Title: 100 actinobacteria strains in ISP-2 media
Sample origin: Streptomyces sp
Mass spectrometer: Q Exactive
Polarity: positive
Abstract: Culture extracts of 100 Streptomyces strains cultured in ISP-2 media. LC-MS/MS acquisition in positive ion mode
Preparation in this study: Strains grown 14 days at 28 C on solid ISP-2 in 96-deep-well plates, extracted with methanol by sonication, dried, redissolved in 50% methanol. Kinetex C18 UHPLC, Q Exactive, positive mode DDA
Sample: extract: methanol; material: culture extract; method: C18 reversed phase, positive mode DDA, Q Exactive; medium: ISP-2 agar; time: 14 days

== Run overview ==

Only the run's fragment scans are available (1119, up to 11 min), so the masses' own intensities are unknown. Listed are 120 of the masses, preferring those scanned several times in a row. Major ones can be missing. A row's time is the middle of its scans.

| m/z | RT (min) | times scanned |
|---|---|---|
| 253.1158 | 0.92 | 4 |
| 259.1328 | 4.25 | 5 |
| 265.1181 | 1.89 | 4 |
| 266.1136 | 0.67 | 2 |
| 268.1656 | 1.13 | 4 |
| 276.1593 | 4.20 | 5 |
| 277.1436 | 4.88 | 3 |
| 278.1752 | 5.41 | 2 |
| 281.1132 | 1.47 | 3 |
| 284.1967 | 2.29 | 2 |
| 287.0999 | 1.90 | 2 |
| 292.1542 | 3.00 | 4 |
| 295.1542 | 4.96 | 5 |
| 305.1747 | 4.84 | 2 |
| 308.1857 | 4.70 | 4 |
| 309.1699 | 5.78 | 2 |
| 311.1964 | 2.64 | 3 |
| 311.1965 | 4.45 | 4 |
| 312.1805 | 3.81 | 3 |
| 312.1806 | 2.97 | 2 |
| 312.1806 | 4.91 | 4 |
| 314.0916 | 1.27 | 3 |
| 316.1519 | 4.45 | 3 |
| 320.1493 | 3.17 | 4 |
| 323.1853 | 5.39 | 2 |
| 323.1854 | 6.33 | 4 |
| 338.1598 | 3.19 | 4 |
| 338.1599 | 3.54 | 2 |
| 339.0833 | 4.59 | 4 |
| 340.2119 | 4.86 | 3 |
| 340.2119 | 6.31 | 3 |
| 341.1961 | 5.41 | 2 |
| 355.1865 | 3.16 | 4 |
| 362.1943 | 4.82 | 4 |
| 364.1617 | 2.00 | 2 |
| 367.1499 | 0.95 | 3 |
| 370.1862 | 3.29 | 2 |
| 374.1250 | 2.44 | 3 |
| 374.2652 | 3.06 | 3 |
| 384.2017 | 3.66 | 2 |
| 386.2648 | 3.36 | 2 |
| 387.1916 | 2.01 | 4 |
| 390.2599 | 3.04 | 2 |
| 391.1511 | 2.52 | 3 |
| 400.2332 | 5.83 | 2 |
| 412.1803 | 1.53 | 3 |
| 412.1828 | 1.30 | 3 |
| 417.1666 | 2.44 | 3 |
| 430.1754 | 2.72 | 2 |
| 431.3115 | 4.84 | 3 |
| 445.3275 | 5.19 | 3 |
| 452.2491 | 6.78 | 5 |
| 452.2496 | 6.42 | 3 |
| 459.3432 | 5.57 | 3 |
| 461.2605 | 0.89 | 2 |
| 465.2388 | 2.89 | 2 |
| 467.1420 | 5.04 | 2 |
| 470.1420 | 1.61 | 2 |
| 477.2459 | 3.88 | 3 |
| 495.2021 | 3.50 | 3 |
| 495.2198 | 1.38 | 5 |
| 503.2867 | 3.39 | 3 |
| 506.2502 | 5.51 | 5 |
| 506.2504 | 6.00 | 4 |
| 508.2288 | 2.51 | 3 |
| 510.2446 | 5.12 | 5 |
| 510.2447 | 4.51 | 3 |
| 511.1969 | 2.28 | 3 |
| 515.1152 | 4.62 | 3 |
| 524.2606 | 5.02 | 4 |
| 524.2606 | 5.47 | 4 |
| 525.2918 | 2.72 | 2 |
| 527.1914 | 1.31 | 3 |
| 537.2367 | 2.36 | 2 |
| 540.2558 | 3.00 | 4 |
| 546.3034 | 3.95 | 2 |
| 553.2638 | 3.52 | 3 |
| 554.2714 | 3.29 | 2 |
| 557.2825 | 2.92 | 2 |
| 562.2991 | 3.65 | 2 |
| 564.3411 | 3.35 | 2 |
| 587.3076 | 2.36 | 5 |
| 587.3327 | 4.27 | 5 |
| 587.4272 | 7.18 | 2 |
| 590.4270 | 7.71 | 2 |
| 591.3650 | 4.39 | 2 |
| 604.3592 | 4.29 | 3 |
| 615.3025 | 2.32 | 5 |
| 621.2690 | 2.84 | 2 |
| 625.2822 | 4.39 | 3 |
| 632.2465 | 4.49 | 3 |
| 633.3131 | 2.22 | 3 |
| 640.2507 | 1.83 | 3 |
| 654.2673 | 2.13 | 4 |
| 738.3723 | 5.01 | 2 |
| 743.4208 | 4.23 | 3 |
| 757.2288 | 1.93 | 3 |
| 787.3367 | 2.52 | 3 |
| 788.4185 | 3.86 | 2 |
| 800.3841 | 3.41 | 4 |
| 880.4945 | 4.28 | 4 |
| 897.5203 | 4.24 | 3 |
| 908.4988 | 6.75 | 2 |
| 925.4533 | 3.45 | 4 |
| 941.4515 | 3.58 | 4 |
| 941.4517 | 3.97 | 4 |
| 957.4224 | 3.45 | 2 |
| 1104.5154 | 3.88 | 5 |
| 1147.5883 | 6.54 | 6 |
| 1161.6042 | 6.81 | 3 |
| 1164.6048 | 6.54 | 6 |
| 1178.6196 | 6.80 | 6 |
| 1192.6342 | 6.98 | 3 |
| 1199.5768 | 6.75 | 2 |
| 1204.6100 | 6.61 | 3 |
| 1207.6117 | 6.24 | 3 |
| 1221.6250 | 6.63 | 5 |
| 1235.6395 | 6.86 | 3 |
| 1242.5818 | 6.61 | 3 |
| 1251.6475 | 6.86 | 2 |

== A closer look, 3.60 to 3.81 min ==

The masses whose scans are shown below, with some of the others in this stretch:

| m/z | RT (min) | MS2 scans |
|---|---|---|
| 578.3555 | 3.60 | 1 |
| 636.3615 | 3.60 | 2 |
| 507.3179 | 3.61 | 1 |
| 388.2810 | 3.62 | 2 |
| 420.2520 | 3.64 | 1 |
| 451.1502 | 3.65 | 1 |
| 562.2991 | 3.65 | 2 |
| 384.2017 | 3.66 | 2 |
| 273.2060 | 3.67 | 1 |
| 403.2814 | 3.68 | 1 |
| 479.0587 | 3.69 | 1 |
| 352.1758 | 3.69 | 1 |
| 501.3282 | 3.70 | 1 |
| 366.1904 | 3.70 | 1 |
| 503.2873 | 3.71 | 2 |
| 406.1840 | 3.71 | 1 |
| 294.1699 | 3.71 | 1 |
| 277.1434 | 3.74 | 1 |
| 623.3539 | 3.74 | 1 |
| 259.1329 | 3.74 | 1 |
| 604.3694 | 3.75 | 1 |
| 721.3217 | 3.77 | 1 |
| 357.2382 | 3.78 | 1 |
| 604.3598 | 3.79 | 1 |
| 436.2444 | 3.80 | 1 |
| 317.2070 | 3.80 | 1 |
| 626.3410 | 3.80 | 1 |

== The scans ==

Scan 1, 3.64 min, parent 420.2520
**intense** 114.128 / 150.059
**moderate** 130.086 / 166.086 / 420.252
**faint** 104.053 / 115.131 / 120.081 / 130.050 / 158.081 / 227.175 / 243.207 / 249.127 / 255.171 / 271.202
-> Small ions: 130.086 C6H12NO2+, 114.128 C7H16N+.

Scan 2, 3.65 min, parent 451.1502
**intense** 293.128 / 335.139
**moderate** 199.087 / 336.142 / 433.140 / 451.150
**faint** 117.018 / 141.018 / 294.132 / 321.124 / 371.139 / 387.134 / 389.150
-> Ion formula probably C24H23N2O7+.
Annotated peaks:
  451.150: C24H23N2O7+ (precursor)
  433.140: C24H21N2O6+ loss of H2O
  389.150: C23H21N2O4+ loss of CH2O3
  335.139: C20H19N2O3+
  293.128: C18H17N2O2+
  199.087: C12H11N2O+

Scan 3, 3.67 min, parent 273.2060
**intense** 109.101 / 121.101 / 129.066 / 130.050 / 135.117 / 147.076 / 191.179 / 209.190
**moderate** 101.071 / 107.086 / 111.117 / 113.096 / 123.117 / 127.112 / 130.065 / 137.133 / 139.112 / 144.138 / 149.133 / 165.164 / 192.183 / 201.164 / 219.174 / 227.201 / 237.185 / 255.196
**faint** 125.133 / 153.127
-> Likely formula C15H28O4 ([M+H]+, ion C15H29O4+).
Annotated peaks:
  255.196: C15H27O3+ loss of H2O
  237.185: C15H25O2+ loss of 2 H2O
  227.201: C14H27O2+ loss of CH2O2
  219.174: C15H23O+ loss of 3 H2O
  209.190: C14H25O+ loss of CH2O2 + H2O
  201.164: C15H21+
  191.179: C14H23+
  165.164: C12H21+
  153.127: C10H17O+
  149.133: C11H17+
  139.112: C9H15O+
  137.133: C10H17+
  135.117: C10H15+
  127.112: C8H15O+
  125.133: C9H17+
  123.117: C9H15+
  121.101: C9H13+
  113.096: C7H13O+
  111.117: C8H15+
  109.101: C8H13+
  107.086: C8H11+

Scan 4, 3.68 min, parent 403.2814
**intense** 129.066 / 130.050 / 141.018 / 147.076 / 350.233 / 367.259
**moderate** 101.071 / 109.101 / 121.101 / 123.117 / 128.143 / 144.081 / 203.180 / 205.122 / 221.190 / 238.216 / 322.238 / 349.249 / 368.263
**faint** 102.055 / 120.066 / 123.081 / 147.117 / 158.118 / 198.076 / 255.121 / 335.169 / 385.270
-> Losses from the precursor: 2 H2O to 367.259. Small ions: 147.076 C5H11N2O3+, 144.081 C10H10N+, 130.050 C5H8NO3+, 129.066 C5H9N2O2+, 128.143 C8H18N+, 123.117 C9H15+, 121.101 C9H13+, 109.101 C8H13+, 101.071 C4H9N2O+.

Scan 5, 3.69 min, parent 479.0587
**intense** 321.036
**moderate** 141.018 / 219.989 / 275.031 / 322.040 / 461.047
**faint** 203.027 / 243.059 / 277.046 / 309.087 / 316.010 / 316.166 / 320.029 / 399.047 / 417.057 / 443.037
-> Losses from the precursor: H2O to 461.047. Candidate ion formulas, none certain: C19H15N2O13+, score 0.11.

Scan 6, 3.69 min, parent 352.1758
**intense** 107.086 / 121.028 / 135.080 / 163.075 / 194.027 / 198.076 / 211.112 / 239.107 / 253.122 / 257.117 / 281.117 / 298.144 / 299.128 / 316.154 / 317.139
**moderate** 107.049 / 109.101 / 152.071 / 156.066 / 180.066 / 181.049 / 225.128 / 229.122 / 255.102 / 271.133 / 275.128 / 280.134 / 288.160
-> Likely formula C18H25NO6 ([M+H]+, ion C18H26NO6+).
Annotated peaks:
  317.139: C18H21O5+ loss of H2O + NH3
  316.154: C18H22NO4+ loss of 2 H2O
  299.128: C18H19O4+ loss of 2 H2O + NH3
  298.144: C18H20NO3+ loss of 3 H2O
  288.160: C17H22NO3+ loss of CH2O2 + H2O
  281.117: C18H17O3+
  280.134: C18H18NO2+
  275.128: C16H19O4+ loss of C2H7NO2
  271.133: C17H19O3+
  257.117: C16H17O3+
  255.102: C16H15O3+
  253.122: C17H17O2+
  239.107: C16H15O2+
  229.122: C15H17O2+
  225.128: C16H17O+
  211.112: C15H15O+
  198.076: C9H12NO4+
  181.049: C9H9O4+
  180.066: C9H10NO3+
  163.075: C10H11O2+
  156.066: C7H10NO3+
  152.071: C8H10NO2+
  135.080: C9H11O+
  121.028: C7H5O2+
  109.101: C8H13+
  107.086: C8H11+
  107.049: C7H7O+

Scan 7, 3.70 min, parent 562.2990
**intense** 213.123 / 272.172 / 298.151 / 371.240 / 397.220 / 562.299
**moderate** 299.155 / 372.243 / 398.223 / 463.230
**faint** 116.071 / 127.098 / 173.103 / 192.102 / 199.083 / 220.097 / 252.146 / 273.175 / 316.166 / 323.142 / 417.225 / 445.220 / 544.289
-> No confident match or formula.

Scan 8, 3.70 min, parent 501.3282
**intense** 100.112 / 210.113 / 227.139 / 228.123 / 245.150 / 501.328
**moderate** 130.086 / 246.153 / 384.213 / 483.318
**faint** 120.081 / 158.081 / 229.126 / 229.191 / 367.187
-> Ion formula probably C24H45N4O7+.
Annotated peaks:
  501.328: C24H45N4O7+ (precursor)
  483.318: C24H43N4O6+ loss of H2O
  384.213: C18H30N3O6+
  245.150: C11H21N2O4+
  228.123: C11H18NO4+
  227.139: C11H19N2O3+
  210.113: C11H16NO3+
  130.086: C6H12NO2+
  100.112: C6H14N+

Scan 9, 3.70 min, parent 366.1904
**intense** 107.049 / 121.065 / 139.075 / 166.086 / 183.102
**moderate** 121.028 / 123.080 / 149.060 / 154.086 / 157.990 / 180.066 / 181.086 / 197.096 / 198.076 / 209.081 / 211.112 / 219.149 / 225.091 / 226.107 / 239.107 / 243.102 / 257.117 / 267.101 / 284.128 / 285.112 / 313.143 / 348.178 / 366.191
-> Ion formula probably C19H28NO6+.
Annotated peaks:
  366.191: C19H28NO6+ (precursor)
  313.143: C19H21O4+ loss of 2 H2O + NH3
  285.112: C17H17O4+
  284.128: C17H18NO3+
  267.101: C17H15O3+
  257.117: C16H17O3+
  239.107: C16H15O2+
  226.107: C11H16NO4+
  209.081: C11H13O4+
  198.076: C9H12NO4+
  197.096: C14H13O+
  183.102: C10H15O3+
  181.086: C10H13O3+
  180.066: C9H10NO3+
  166.086: C9H12NO2+
  154.086: C8H12NO2+
  149.060: C9H9O2+
  139.075: C8H11O2+
  123.080: C8H11O+
  121.065: C8H9O+
  121.028: C7H5O2+
  107.049: C7H7O+

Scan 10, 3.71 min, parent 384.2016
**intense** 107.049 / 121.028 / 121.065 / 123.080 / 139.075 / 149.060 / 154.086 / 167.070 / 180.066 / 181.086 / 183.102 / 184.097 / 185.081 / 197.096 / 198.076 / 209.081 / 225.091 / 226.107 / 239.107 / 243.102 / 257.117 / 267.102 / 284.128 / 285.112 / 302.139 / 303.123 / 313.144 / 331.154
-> Likely formula C19H29NO7 ([M+H]+, ion C19H30NO7+).
Annotated peaks:
  331.154: C19H23O5+ loss of 2 H2O + NH3
  313.144: C19H21O4+
  303.123: C17H19O5+
  302.139: C17H20NO4+
  285.112: C17H17O4+
  284.128: C17H18NO3+
  267.102: C17H15O3+
  257.117: C16H17O3+
  239.107: C16H15O2+
  226.107: C11H16NO4+
  209.081: C11H13O4+
  198.076: C9H12NO4+
  197.096: C14H13O+
  185.081: C9H13O4+
  184.097: C9H14NO3+
  183.102: C10H15O3+
  181.086: C10H13O3+
  180.066: C9H10NO3+
  167.070: C9H11O3+
  154.086: C8H12NO2+
  149.060: C9H9O2+
  139.075: C8H11O2+
  123.080: C8H11O+
  121.065: C8H9O+
  121.028: C7H5O2+
  107.049: C7H7O+

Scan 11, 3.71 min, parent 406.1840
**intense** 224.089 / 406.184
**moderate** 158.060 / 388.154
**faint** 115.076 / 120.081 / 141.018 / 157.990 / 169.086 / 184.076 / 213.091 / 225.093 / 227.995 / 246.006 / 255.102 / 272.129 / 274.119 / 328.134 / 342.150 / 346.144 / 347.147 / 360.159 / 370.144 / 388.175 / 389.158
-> Elutes with scan 10, and the two masses fit one molecule, C19H29NO7, as [M+H]+ there and [M+Na]+ here. So this ion is probably C19H29NNaO7+.
Annotated peaks:
  406.184: C19H29NNaO7+ (precursor)
  224.089: C9H15NNaO4+
  213.091: C14H13O2+
  158.060: C10H8NO+
  141.018: C6H5O4+

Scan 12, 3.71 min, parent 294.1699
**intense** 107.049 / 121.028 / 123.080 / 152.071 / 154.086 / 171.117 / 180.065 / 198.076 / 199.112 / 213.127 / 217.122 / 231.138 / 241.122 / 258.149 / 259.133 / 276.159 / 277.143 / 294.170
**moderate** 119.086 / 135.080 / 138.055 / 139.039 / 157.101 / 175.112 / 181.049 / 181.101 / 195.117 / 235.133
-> Composition C16H24NO4+; not identified further.
Annotated peaks:
  294.170: C16H24NO4+ (precursor)
  277.143: C16H21O4+ loss of NH3
  276.159: C16H22NO3+ loss of H2O
  259.133: C16H19O3+ loss of H2O + NH3
  258.149: C16H20NO2+ loss of 2 H2O
  241.122: C16H17O2+ loss of 2 H2O + NH3
  235.133: C14H19O3+ loss of C2H5NO
  231.138: C15H19O2+ loss of CH5NO2
  217.122: C14H17O2+ loss of C2H7NO2
  213.127: C15H17O+
  199.112: C14H15O+
  198.076: C9H12NO4+ loss of C7H12
  195.117: C15H15+
  181.101: C14H13+
  181.049: C9H9O4+
  180.065: C9H10NO3+
  175.112: C12H15O+
  171.117: C13H15+
  157.101: C12H13+
  154.086: C8H12NO2+
  152.071: C8H10NO2+
  139.039: C7H7O3+
  138.055: C7H8NO2+
  135.080: C9H11O+
  123.080: C8H11O+
  121.028: C7H5O2+
  119.086: C9H11+
  107.049: C7H7O+

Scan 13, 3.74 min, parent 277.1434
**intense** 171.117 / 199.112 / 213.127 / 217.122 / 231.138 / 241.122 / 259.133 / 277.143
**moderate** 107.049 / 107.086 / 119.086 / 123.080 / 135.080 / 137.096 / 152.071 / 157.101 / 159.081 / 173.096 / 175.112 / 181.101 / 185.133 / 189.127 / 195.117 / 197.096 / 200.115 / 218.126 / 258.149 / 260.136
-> Composition C16H21O4+; not identified further.
Annotated peaks:
  277.143: C16H21O4+ (precursor)
  259.133: C16H19O3+ loss of H2O
  241.122: C16H17O2+ loss of 2 H2O
  231.138: C15H19O2+ loss of CH2O2
  217.122: C14H17O2+ loss of C2H4O2
  213.127: C15H17O+ loss of CH2O2 + H2O
  199.112: C14H15O+ loss of C2H6O3
  197.096: C14H13O+
  195.117: C15H15+
  189.127: C13H17O+ loss of C3H4O3
  185.133: C14H17+ loss of C2H4O4
  181.101: C14H13+
  175.112: C12H15O+
  173.096: C12H13O+
  171.117: C13H15+
  159.081: C11H11O+
  157.101: C12H13+
  137.096: C9H13O+
  135.080: C9H11O+
  123.080: C8H11O+
  119.086: C9H11+
  107.086: C8H11+
  107.049: C7H7O+

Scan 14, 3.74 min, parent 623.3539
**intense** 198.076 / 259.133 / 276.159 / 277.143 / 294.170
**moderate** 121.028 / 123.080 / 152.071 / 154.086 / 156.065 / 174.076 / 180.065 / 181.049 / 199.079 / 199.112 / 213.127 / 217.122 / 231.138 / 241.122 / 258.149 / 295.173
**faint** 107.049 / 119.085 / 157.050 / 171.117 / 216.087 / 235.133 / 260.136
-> Ion formula probably C32H51N2O10+.
Annotated peaks:
  294.170: C16H24NO4+
  277.143: C16H21O4+
  276.159: C16H22NO3+
  259.133: C16H19O3+
  258.149: C16H20NO2+
  241.122: C16H17O2+
  231.138: C15H19O2+
  217.122: C14H17O2+
  216.087: C9H14NO5+
  213.127: C15H17O+
  199.112: C14H15O+
  198.076: C9H12NO4+
  181.049: C9H9O4+
  180.065: C9H10NO3+
  174.076: C7H12NO4+
  157.050: C7H9O4+
  156.065: C7H10NO3+
  154.086: C8H12NO2+
  152.071: C8H10NO2+
  123.080: C8H11O+
  121.028: C7H5O2+
  107.049: C7H7O+

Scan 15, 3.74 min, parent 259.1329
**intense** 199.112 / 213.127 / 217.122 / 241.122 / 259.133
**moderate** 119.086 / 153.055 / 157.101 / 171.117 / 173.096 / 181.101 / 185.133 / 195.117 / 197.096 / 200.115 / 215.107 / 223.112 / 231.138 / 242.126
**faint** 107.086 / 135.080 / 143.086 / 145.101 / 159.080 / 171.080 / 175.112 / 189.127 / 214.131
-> Composition C16H19O3+; not identified further.
Annotated peaks:
  259.133: C16H19O3+ (precursor)
  241.122: C16H17O2+ loss of H2O
  231.138: C15H19O2+ loss of CO
  223.112: C16H15O+ loss of 2 H2O
  217.122: C14H17O2+ loss of C2H2O
  215.107: C14H15O2+ loss of C2H4O
  213.127: C15H17O+ loss of CH2O2
  199.112: C14H15O+ loss of C2H4O2
  197.096: C14H13O+ loss of C2H6O2
  195.117: C15H15+ loss of CH2O2 + H2O
  189.127: C13H17O+ loss of C3H2O2
  185.133: C14H17+ loss of C2H2O3
  181.101: C14H13+ loss of C2H6O3
  175.112: C12H15O+ loss of C4H4O2
  173.096: C12H13O+ loss of C4H6O2
  171.117: C13H15+ loss of C3H4O3
  171.080: C12H11O+ loss of C4H8O2
  159.080: C11H11O+
  157.101: C12H13+
  153.055: C8H9O3+
  145.101: C11H13+
  143.086: C11H11+
  135.080: C9H11O+
  119.086: C9H11+
  107.086: C8H11+

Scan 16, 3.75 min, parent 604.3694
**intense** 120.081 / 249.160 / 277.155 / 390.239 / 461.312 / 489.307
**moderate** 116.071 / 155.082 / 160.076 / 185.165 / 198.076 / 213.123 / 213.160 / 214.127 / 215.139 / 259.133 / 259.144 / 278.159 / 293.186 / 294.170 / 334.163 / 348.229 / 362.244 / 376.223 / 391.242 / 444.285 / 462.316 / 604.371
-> Likely formula C31H49N5O7 ([M+H]+, ion C31H50N5O7+).
Annotated peaks:
  604.371: C31H50N5O7+ (precursor)
  489.307: C26H41N4O5+
  461.312: C25H41N4O4+
  444.285: C25H38N3O4+
  390.239: C21H32N3O4+
  376.223: C20H30N3O4+
  362.244: C20H32N3O3+
  348.229: C19H30N3O3+
  293.186: C16H25N2O3+
  277.155: C15H21N2O3+
  259.144: C15H19N2O2+
  259.133: C16H19O3+
  249.160: C14H21N2O2+
  215.139: C10H19N2O3+
  213.160: C11H21N2O2+
  213.123: C10H17N2O3+
  198.076: C9H12NO4+
  185.165: C10H21N2O+
  160.076: C10H10NO+
  155.082: C7H11N2O2+
  120.081: C8H10N+
  116.071: C5H10NO2+
Ranked candidates for C31H49N5O7 [M+H]+:
  CC(C)CC(NC(=O)C(N)Cc1ccc(O)cc1)C(=O)NC(CC(C)C)C(=O)NC(C(=O)N1CCCC1C(=O)O)C(C)C (in silico) 11%
  other 89%

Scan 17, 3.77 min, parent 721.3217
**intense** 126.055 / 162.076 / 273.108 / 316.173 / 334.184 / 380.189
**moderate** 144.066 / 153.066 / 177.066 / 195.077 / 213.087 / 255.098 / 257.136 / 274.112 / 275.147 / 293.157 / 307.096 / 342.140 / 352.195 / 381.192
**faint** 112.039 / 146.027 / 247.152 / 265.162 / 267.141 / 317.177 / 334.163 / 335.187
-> C32H53N2O14S+ fits the precursor's mass; [M+NH4]+ of C32H49NO14S. Structure not assigned.
Annotated peaks:
  380.189: C20H30NO4S+
  342.140: C12H24NO10+
  334.184: C19H28NO2S+
  316.173: C19H26NOS+
  293.157: C17H25O2S+
  275.147: C17H23OS+
  273.108: C11H17N2O6+
  265.162: C16H25OS+
  255.098: C11H15N2O5+
  213.087: C9H13N2O4+
  195.077: C9H11N2O3+
  177.066: C9H9N2O2+
  162.076: C6H12NO4+
  153.066: C7H9N2O2+
  146.027: C5H8NO2S+
  144.066: C6H10NO3+
  126.055: C6H8NO2+

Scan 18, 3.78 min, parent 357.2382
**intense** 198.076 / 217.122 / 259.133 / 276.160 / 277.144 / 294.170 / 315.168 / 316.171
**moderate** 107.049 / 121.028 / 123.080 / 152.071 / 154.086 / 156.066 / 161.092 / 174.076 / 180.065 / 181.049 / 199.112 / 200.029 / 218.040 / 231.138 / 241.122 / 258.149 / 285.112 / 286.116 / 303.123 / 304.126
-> Ion formula probably C18H33N2O5+. This scan alone may not settle the call.
Annotated peaks:
  294.170: C16H24NO4+
  276.160: C16H22NO3+
  258.149: C16H20NO2+
  231.138: C15H19O2+
  198.076: C9H12NO4+
  181.049: C9H9O4+
  180.065: C9H10NO3+
  174.076: C7H12NO4+
  161.092: C6H13N2O3+
  156.066: C7H10NO3+
  154.086: C8H12NO2+
  152.071: C8H10NO2+
  123.080: C8H11O+
  121.028: C7H5O2+
  107.049: C7H7O+

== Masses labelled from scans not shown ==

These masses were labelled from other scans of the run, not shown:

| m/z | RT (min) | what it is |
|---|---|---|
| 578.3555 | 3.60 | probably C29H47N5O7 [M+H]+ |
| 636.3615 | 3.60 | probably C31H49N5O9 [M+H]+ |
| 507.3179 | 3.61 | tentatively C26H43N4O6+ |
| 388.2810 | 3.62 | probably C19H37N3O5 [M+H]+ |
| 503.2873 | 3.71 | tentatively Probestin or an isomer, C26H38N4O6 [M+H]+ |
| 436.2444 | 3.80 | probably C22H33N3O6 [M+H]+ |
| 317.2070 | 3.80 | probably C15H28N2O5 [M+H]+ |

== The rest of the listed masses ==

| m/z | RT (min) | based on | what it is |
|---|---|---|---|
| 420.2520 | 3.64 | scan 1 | unknown |
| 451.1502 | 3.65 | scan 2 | tentatively C24H23N2O7+ |
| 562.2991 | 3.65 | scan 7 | unknown |
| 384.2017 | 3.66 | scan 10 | probably C19H29NO7 [M+H]+ |
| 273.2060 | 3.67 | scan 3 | probably C15H28O4 [M+H]+ |
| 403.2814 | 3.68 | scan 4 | unknown |
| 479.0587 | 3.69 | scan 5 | unknown |
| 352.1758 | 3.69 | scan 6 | probably C18H25NO6 [M+H]+ |
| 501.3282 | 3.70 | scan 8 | tentatively C24H45N4O7+ |
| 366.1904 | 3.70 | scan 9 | tentatively C19H28NO6+ |
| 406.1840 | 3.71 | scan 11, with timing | probably [M+Na]+ of the molecule that gives 384.2017 (C19H29NO7) |
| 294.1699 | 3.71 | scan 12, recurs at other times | C16H24NO4+ (perhaps background, or a peak's tail) |
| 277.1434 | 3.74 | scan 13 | C16H21O4+ |
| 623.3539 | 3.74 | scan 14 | tentatively C32H51N2O10+ |
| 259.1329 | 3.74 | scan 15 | C16H19O3+ |
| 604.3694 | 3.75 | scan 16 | probably C31H49N5O7 [M+H]+ |
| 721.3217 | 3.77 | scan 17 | probably C32H49NO14S [M+NH4]+ |
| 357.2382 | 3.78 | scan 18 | tentatively C18H33N2O5+ |
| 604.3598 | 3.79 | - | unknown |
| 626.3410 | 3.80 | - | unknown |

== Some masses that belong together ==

- At 3.66 min, 2 masses probably come from one molecule, C19H29NO7: 384.2017 [M+H]+ and 406.1840 [M+Na]+.